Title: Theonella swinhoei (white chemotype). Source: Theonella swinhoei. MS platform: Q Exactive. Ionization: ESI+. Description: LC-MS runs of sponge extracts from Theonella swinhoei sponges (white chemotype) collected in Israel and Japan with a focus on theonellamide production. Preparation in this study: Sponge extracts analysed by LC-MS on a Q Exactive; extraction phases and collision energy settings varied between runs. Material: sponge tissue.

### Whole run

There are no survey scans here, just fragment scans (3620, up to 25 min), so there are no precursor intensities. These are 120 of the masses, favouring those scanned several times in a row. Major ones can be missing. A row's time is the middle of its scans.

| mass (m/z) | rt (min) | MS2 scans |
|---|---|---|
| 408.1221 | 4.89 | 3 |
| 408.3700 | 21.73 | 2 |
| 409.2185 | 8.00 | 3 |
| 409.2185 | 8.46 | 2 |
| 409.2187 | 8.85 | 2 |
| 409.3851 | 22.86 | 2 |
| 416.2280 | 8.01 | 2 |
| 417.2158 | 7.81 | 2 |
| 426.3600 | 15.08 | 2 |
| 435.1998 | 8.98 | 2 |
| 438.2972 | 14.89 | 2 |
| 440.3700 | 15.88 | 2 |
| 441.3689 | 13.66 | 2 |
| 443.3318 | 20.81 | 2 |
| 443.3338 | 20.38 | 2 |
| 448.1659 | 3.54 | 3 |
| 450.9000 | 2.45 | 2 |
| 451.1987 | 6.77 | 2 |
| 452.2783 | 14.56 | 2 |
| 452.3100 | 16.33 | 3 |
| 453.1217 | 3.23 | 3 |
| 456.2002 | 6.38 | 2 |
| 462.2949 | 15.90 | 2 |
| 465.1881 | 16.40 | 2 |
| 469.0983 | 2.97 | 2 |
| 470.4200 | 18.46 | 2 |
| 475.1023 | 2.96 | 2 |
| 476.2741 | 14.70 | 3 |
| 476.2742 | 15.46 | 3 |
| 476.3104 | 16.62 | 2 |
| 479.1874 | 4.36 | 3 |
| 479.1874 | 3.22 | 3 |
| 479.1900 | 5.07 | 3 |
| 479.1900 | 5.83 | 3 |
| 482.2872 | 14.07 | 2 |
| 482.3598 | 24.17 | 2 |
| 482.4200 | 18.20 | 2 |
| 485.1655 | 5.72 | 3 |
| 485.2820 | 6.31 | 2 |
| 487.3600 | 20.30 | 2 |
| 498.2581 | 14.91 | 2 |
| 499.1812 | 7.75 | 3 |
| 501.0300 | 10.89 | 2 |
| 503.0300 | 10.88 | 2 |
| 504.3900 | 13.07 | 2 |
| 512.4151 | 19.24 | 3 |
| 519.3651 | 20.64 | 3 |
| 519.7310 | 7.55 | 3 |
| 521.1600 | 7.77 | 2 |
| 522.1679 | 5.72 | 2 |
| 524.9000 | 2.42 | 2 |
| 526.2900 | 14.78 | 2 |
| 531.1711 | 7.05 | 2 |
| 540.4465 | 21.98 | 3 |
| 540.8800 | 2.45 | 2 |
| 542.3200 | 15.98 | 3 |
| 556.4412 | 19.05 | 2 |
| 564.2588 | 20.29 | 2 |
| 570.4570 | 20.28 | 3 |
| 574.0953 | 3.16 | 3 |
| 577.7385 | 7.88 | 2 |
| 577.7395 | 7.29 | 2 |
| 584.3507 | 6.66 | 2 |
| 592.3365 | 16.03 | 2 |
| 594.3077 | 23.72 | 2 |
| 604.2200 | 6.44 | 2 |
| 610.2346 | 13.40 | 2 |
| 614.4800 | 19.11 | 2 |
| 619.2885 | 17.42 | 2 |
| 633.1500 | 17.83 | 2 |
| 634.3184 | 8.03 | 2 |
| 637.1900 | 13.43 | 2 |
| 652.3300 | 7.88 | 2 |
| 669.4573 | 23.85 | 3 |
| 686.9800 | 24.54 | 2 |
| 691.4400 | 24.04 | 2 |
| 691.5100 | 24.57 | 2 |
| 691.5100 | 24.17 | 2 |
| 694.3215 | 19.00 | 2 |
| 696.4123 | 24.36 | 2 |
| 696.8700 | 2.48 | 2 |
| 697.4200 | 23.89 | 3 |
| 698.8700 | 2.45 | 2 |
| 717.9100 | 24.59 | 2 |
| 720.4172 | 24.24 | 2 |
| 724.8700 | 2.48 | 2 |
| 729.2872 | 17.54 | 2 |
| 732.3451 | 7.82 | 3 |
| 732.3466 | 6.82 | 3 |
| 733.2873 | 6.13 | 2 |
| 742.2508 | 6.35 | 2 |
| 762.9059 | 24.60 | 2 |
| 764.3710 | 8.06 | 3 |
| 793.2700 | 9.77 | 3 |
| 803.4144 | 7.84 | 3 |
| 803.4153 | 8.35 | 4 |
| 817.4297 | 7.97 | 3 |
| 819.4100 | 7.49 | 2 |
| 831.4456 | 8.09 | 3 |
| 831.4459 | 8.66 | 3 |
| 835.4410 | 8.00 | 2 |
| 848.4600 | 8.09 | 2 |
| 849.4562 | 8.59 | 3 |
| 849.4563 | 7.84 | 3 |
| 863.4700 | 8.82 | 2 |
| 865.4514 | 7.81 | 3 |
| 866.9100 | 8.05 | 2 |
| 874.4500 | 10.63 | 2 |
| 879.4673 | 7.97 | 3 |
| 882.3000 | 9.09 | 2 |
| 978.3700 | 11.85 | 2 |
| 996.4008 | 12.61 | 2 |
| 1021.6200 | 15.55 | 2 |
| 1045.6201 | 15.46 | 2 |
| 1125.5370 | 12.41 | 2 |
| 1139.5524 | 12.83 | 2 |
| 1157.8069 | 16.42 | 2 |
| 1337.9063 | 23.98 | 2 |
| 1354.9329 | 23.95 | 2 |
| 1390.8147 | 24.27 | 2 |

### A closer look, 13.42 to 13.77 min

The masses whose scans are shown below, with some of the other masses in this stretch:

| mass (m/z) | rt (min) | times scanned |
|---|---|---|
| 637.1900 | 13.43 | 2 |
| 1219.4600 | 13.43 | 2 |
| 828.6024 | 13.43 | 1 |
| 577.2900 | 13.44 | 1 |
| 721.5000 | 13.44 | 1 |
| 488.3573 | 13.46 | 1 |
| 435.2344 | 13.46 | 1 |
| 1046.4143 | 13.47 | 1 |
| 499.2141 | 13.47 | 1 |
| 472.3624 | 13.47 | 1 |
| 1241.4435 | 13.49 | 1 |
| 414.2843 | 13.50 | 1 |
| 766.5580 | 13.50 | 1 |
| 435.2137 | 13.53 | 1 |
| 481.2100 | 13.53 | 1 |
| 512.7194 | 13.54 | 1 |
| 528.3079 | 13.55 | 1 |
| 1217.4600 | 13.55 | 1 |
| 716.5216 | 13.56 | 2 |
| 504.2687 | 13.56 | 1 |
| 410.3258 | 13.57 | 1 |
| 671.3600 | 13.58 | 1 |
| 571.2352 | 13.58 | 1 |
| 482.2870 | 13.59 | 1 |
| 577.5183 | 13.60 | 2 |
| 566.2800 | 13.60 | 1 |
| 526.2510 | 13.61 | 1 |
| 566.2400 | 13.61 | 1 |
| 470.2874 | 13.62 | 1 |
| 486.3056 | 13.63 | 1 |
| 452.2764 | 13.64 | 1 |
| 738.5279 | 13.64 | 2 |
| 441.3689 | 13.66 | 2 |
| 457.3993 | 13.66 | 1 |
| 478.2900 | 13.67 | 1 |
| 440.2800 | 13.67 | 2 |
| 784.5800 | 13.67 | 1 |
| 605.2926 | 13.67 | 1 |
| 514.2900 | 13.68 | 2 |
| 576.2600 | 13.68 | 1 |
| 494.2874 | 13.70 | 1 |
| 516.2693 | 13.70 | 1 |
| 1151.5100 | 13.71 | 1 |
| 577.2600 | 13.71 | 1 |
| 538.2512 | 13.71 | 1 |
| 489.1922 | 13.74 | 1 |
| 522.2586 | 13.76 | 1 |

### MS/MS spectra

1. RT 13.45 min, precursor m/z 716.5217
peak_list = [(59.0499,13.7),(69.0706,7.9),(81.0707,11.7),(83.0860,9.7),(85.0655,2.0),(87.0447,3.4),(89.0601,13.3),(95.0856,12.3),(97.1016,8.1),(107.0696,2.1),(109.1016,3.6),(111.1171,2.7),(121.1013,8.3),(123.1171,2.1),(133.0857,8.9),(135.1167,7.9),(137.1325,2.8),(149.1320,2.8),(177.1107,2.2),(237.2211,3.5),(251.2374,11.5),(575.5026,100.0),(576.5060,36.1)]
Fragments are those of a phosphatidylethanolamine. Mass fits PE 34:2, C39H74NO8P, as [M+H]+.
Fragment ions:
  251.2374 = C17H31O+
  135.1167 = C10H15+
  121.1013 = C9H13+
  97.1016 = C7H13+
  95.0856 = C7H11+
  83.0860 = C6H11+
  81.0707 = C6H9+
  69.0706 = C5H9+
  59.0499 = C3H7O+

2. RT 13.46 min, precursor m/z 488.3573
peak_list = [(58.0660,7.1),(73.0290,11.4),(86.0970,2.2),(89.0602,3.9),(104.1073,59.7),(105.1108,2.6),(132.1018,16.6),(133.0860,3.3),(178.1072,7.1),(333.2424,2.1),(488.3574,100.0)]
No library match. Formula: undetermined. Fragments with one fitting formula: 133.0860 C6H13O3+, 104.1073 C5H14NO+, 89.0602 C4H9O2+, 73.0290 C3H5O2+. Commonly read as 104.1073 (choline), though other structures fit.

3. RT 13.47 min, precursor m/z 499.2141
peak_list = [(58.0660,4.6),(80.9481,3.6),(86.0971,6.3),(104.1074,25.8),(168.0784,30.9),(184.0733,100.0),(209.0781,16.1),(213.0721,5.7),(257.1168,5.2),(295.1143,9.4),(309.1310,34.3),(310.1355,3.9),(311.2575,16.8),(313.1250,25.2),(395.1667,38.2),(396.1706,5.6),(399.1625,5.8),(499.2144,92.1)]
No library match. Formula: undetermined. Fragments with one fitting formula: 104.1074 C5H14NO+, 86.0971 C5H12N+. Commonly read as 104.1074 (choline), though other structures fit.

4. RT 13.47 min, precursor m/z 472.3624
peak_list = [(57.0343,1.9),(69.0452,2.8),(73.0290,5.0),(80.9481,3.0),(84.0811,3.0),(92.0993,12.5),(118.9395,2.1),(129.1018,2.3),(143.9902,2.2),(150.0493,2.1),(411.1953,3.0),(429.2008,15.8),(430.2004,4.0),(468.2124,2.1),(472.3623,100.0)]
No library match. Formula: undetermined. Fragments with one fitting formula: 84.0811 C5H10N+, 73.0290 C3H5O2+, 69.0452 C3H5N2+. Commonly read as 84.0811 (lysine or pipecolate immonium), though other structures fit.

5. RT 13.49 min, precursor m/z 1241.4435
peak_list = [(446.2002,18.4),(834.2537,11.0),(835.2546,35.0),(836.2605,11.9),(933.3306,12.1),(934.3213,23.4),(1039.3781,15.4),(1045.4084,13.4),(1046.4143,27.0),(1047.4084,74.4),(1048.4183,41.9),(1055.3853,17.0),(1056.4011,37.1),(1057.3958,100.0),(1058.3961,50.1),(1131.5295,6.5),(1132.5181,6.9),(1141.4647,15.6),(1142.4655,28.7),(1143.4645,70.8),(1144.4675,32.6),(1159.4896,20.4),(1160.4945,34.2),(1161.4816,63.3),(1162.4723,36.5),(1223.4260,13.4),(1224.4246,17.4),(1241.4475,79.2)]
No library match. Formula: undetermined.

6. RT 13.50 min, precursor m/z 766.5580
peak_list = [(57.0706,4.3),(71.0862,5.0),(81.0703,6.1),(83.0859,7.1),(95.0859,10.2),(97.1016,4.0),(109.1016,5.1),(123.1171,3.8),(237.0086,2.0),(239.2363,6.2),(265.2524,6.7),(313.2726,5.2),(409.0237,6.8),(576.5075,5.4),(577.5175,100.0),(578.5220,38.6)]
phosphatidylglycerol (or its isomer BMP); PG 34:1; C40H77O10P; [M+NH4]+.
Fragment ions:
  265.2524 = C18H33O+
  109.1016 = C8H13+
  97.1016 = C7H13+
  95.0859 = C7H11+
  83.0859 = C6H11+
  81.0703 = C6H9+
  71.0862 = C5H11+
  57.0706 = C4H9+

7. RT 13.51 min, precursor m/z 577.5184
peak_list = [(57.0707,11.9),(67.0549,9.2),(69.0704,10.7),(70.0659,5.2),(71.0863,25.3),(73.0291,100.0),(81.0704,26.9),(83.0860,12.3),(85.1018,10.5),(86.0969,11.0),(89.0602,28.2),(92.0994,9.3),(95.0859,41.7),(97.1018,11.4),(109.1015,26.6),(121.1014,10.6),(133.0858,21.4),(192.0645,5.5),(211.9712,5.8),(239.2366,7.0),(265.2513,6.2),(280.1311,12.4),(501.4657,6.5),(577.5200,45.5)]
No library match. Formula: undetermined. Fragments with one fitting formula: 121.1014 C9H13+, 109.1015 C8H13+, 97.1018 C7H13+, 95.0859 C7H11+, 89.0602 C4H9O2+, 86.0969 C5H12N+, 85.1018 C6H13+, 83.0860 C6H11+, 81.0704 C6H9+, 73.0291 C3H5O2+, 71.0863 C5H11+, 70.0659 C4H8N+, 69.0704 C5H9+, 67.0549 C5H7+. Commonly read as 89.0602 (polyethylene glycol unit), though other structures fit.

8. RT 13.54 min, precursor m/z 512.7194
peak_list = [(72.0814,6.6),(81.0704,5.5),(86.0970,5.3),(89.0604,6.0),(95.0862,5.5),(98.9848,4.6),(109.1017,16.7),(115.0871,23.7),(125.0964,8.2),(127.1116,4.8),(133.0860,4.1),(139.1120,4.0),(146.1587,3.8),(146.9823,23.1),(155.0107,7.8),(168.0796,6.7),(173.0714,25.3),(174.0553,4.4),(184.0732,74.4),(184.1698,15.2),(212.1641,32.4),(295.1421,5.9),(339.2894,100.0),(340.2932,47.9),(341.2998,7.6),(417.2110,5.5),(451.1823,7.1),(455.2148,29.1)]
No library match. Formula: undetermined. Fragments with one fitting formula: 125.0964 C8H13O+, 115.0871 C5H11N2O+, 109.1017 C8H13+, 95.0862 C7H11+, 89.0604 C4H9O2+, 86.0970 C5H12N+, 81.0704 C6H9+, 72.0814 C4H10N+.

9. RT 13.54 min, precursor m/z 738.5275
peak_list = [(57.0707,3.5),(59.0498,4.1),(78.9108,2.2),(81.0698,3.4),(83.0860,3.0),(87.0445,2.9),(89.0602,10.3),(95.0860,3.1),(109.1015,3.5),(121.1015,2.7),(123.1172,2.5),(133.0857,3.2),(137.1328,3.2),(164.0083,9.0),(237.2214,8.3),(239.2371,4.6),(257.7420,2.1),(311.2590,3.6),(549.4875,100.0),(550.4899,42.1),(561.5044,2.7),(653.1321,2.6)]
[M+NH4]+ of PG 32:1, C38H73O10P (rule-based lipid annotation).
Fragment ions:
  549.4875 = C35H65O4+
  239.2371 = C16H31O+
  237.2214 = C16H29O+
  59.0498 = C3H7O+

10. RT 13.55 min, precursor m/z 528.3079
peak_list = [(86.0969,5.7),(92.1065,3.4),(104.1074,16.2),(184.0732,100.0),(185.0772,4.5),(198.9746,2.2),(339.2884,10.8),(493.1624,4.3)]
Lipid: LPC 19:5 (C27H46NO7P, [M+H]+).
Fragment ions:
  184.0732 = C5H15NO4P+
  104.1074 = C5H14NO+
  86.0969 = C5H12N+

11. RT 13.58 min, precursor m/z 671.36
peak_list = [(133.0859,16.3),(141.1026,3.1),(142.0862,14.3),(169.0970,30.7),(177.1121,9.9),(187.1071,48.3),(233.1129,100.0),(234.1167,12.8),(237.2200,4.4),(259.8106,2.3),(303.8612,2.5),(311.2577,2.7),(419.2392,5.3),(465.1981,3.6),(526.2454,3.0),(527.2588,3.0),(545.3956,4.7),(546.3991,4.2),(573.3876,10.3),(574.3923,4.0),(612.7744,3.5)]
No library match. Formula: undetermined. Fragments with one fitting formula: 142.0862 C7H12NO2+, 133.0859 C6H13O3+. Commonly read as 133.0859 (polyethylene glycol unit), though other structures fit.

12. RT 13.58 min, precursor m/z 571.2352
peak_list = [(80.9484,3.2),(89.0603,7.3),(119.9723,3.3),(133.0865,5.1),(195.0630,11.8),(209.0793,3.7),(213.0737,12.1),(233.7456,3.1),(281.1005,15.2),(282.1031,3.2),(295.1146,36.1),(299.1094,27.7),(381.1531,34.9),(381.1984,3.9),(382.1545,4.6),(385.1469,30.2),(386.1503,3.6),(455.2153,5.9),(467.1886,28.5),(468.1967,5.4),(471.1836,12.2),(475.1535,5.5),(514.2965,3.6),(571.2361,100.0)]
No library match. Formula: undetermined. Fragments with one fitting formula: 133.0865 C6H13O3+, 89.0603 C4H9O2+. Commonly read as 89.0603 (polyethylene glycol unit), though other structures fit.

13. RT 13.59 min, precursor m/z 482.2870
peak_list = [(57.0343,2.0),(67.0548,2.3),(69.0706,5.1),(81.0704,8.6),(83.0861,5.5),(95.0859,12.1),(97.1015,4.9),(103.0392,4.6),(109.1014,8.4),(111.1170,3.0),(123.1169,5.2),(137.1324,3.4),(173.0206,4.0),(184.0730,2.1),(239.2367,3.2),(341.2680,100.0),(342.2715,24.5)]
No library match. Formula: undetermined. Fragments with one fitting formula: 123.1169 C9H15+, 109.1014 C8H13+, 95.0859 C7H11+, 83.0861 C6H11+, 81.0704 C6H9+, 69.0706 C5H9+.

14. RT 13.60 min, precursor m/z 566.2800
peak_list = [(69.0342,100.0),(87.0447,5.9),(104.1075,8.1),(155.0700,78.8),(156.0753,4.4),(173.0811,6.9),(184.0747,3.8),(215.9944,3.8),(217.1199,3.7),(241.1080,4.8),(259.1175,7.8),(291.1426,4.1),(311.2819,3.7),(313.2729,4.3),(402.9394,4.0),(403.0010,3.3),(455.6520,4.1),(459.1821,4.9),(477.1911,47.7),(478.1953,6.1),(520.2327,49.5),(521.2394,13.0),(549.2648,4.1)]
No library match. Formula: undetermined. Fragments with one fitting formula: 104.1075 C5H14NO+, 87.0447 C4H7O2+, 69.0342 C4H5O+.

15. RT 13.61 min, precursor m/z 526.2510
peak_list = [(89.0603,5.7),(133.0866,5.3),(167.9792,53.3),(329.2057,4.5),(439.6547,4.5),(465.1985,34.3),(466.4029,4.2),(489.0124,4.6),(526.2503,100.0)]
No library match. Formula: undetermined. Fragments with one fitting formula: 133.0866 C6H13O3+, 89.0603 C4H9O2+.

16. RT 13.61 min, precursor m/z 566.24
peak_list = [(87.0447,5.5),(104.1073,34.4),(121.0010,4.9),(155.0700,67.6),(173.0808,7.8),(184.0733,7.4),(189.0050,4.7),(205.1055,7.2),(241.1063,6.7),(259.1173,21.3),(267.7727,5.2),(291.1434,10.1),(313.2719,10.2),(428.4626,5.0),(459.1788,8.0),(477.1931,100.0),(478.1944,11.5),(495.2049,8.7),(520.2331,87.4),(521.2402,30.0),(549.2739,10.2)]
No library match. Formula: undetermined. Fragments with one fitting formula: 104.1073 C5H14NO+, 87.0447 C4H7O2+. Commonly read as 104.1073 (choline), though other structures fit.

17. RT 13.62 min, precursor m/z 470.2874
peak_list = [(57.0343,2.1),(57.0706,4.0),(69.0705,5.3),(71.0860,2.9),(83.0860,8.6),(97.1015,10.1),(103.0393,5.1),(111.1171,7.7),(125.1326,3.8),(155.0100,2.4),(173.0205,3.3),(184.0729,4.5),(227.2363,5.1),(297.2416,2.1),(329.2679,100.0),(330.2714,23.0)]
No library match. Formula: undetermined. Fragments with one fitting formula: 111.1171 C8H15+, 103.0393 C4H7O3+, 97.1015 C7H13+, 83.0860 C6H11+, 69.0705 C5H9+.

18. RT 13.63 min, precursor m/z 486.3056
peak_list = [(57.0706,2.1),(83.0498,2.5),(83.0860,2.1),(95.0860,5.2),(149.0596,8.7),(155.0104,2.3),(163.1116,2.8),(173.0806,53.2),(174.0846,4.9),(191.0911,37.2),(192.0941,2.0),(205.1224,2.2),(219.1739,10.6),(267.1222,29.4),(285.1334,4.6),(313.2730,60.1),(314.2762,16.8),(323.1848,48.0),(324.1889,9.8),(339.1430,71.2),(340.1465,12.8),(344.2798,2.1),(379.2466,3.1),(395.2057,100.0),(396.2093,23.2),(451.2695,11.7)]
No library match. Formula: undetermined. Fragments with one fitting formula: 95.0860 C7H11+.

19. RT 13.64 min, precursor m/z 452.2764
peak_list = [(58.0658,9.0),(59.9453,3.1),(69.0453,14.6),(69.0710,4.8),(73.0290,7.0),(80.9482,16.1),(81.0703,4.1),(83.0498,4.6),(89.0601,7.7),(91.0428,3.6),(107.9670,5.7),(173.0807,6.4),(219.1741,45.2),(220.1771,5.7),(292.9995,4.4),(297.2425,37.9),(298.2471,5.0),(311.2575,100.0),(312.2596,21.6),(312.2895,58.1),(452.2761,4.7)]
Fragments are those of a lysophosphatidylethanolamine. Mass fits LPE 16:1, C21H42NO7P, as [M+H]+. Double-bond position and branching are not determined.
Fragment ions:
  452.2761 = precursor
  312.2895 = C19H38NO2+ (C2H5O5P lost)
  297.2425 = C18H33O3+ (C3H10NO4P lost)
  219.1741 = C15H23O+
  173.0807 = C8H13O4+
  89.0601 = C4H9O2+
  83.0498 = C5H7O+
  81.0703 = C6H9+
  73.0290 = C3H5O2+
  69.0710 = C5H9+
  58.0658 = C3H8N+

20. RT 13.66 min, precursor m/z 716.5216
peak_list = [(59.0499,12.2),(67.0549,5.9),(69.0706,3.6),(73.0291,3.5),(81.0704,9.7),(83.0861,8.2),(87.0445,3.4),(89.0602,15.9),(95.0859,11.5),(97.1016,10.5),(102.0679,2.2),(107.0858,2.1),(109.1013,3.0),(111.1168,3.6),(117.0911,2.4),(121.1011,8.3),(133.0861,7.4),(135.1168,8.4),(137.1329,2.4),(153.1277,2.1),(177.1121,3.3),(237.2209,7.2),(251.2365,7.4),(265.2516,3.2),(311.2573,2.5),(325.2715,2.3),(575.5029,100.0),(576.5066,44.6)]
PE 34:2, C39H74NO8P, [M+H]+; phosphatidylethanolamine by its class-specific fragments.
Fragment ions:
  135.1168 = C10H15+
  121.1011 = C9H13+
  97.1016 = C7H13+
  95.0859 = C7H11+
  83.0861 = C6H11+
  81.0704 = C6H9+
  67.0549 = C5H7+
  59.0499 = C3H7O+

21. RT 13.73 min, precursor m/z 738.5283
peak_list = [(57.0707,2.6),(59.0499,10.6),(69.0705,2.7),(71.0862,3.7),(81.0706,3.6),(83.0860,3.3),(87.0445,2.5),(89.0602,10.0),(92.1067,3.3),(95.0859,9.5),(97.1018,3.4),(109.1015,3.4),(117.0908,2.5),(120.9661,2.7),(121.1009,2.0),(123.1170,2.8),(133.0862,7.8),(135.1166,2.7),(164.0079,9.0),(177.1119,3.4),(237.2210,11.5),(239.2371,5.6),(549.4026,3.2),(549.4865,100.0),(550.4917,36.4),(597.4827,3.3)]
Lipid: PG 32:1 (C38H73O10P, [M+NH4]+).
Fragment ions:
  239.2371 = C16H31O+
  237.2210 = C16H29O+
  95.0859 = C7H11+
  59.0499 = C3H7O+

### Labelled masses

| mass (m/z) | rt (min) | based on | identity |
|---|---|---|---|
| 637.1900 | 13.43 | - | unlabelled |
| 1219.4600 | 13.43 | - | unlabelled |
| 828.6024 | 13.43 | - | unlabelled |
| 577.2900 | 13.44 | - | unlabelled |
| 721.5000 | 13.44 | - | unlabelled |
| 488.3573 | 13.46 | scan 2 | unlabelled |
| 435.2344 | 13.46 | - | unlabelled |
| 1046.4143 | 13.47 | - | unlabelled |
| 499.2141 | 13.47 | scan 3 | unlabelled |
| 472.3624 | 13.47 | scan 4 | unlabelled |
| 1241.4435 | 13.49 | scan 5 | unlabelled |
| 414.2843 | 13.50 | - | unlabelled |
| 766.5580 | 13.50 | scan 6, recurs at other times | PG 34:1 or its isomer BMP, C40H77O10P [M+NH4]+ (perhaps background, or a peak's tail) |
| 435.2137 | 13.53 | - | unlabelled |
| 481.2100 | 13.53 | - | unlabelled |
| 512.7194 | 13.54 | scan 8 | unlabelled |
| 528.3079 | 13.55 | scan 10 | LPC 19:5, C27H46NO7P [M+H]+ |
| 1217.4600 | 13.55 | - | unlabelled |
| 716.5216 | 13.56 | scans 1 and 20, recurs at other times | PE 34:2, C39H74NO8P [M+H]+ (perhaps background, or a peak's tail) |
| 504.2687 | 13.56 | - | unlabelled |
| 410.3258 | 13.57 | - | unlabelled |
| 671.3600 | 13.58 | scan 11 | unlabelled |
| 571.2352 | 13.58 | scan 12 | unlabelled |
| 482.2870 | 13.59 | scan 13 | unlabelled |
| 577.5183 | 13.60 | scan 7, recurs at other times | unlabelled (perhaps background, or a peak's tail) |
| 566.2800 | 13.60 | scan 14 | unlabelled |
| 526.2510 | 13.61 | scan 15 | unlabelled |
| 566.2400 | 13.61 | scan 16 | unlabelled |
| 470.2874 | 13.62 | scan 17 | unlabelled |
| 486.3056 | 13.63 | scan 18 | unlabelled |
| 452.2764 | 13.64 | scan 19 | LPE 16:1, C21H42NO7P [M+H]+ |
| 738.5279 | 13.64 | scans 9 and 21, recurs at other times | PG 32:1 or its isomer BMP, C38H73O10P [M+NH4]+ (perhaps background, or a peak's tail) |
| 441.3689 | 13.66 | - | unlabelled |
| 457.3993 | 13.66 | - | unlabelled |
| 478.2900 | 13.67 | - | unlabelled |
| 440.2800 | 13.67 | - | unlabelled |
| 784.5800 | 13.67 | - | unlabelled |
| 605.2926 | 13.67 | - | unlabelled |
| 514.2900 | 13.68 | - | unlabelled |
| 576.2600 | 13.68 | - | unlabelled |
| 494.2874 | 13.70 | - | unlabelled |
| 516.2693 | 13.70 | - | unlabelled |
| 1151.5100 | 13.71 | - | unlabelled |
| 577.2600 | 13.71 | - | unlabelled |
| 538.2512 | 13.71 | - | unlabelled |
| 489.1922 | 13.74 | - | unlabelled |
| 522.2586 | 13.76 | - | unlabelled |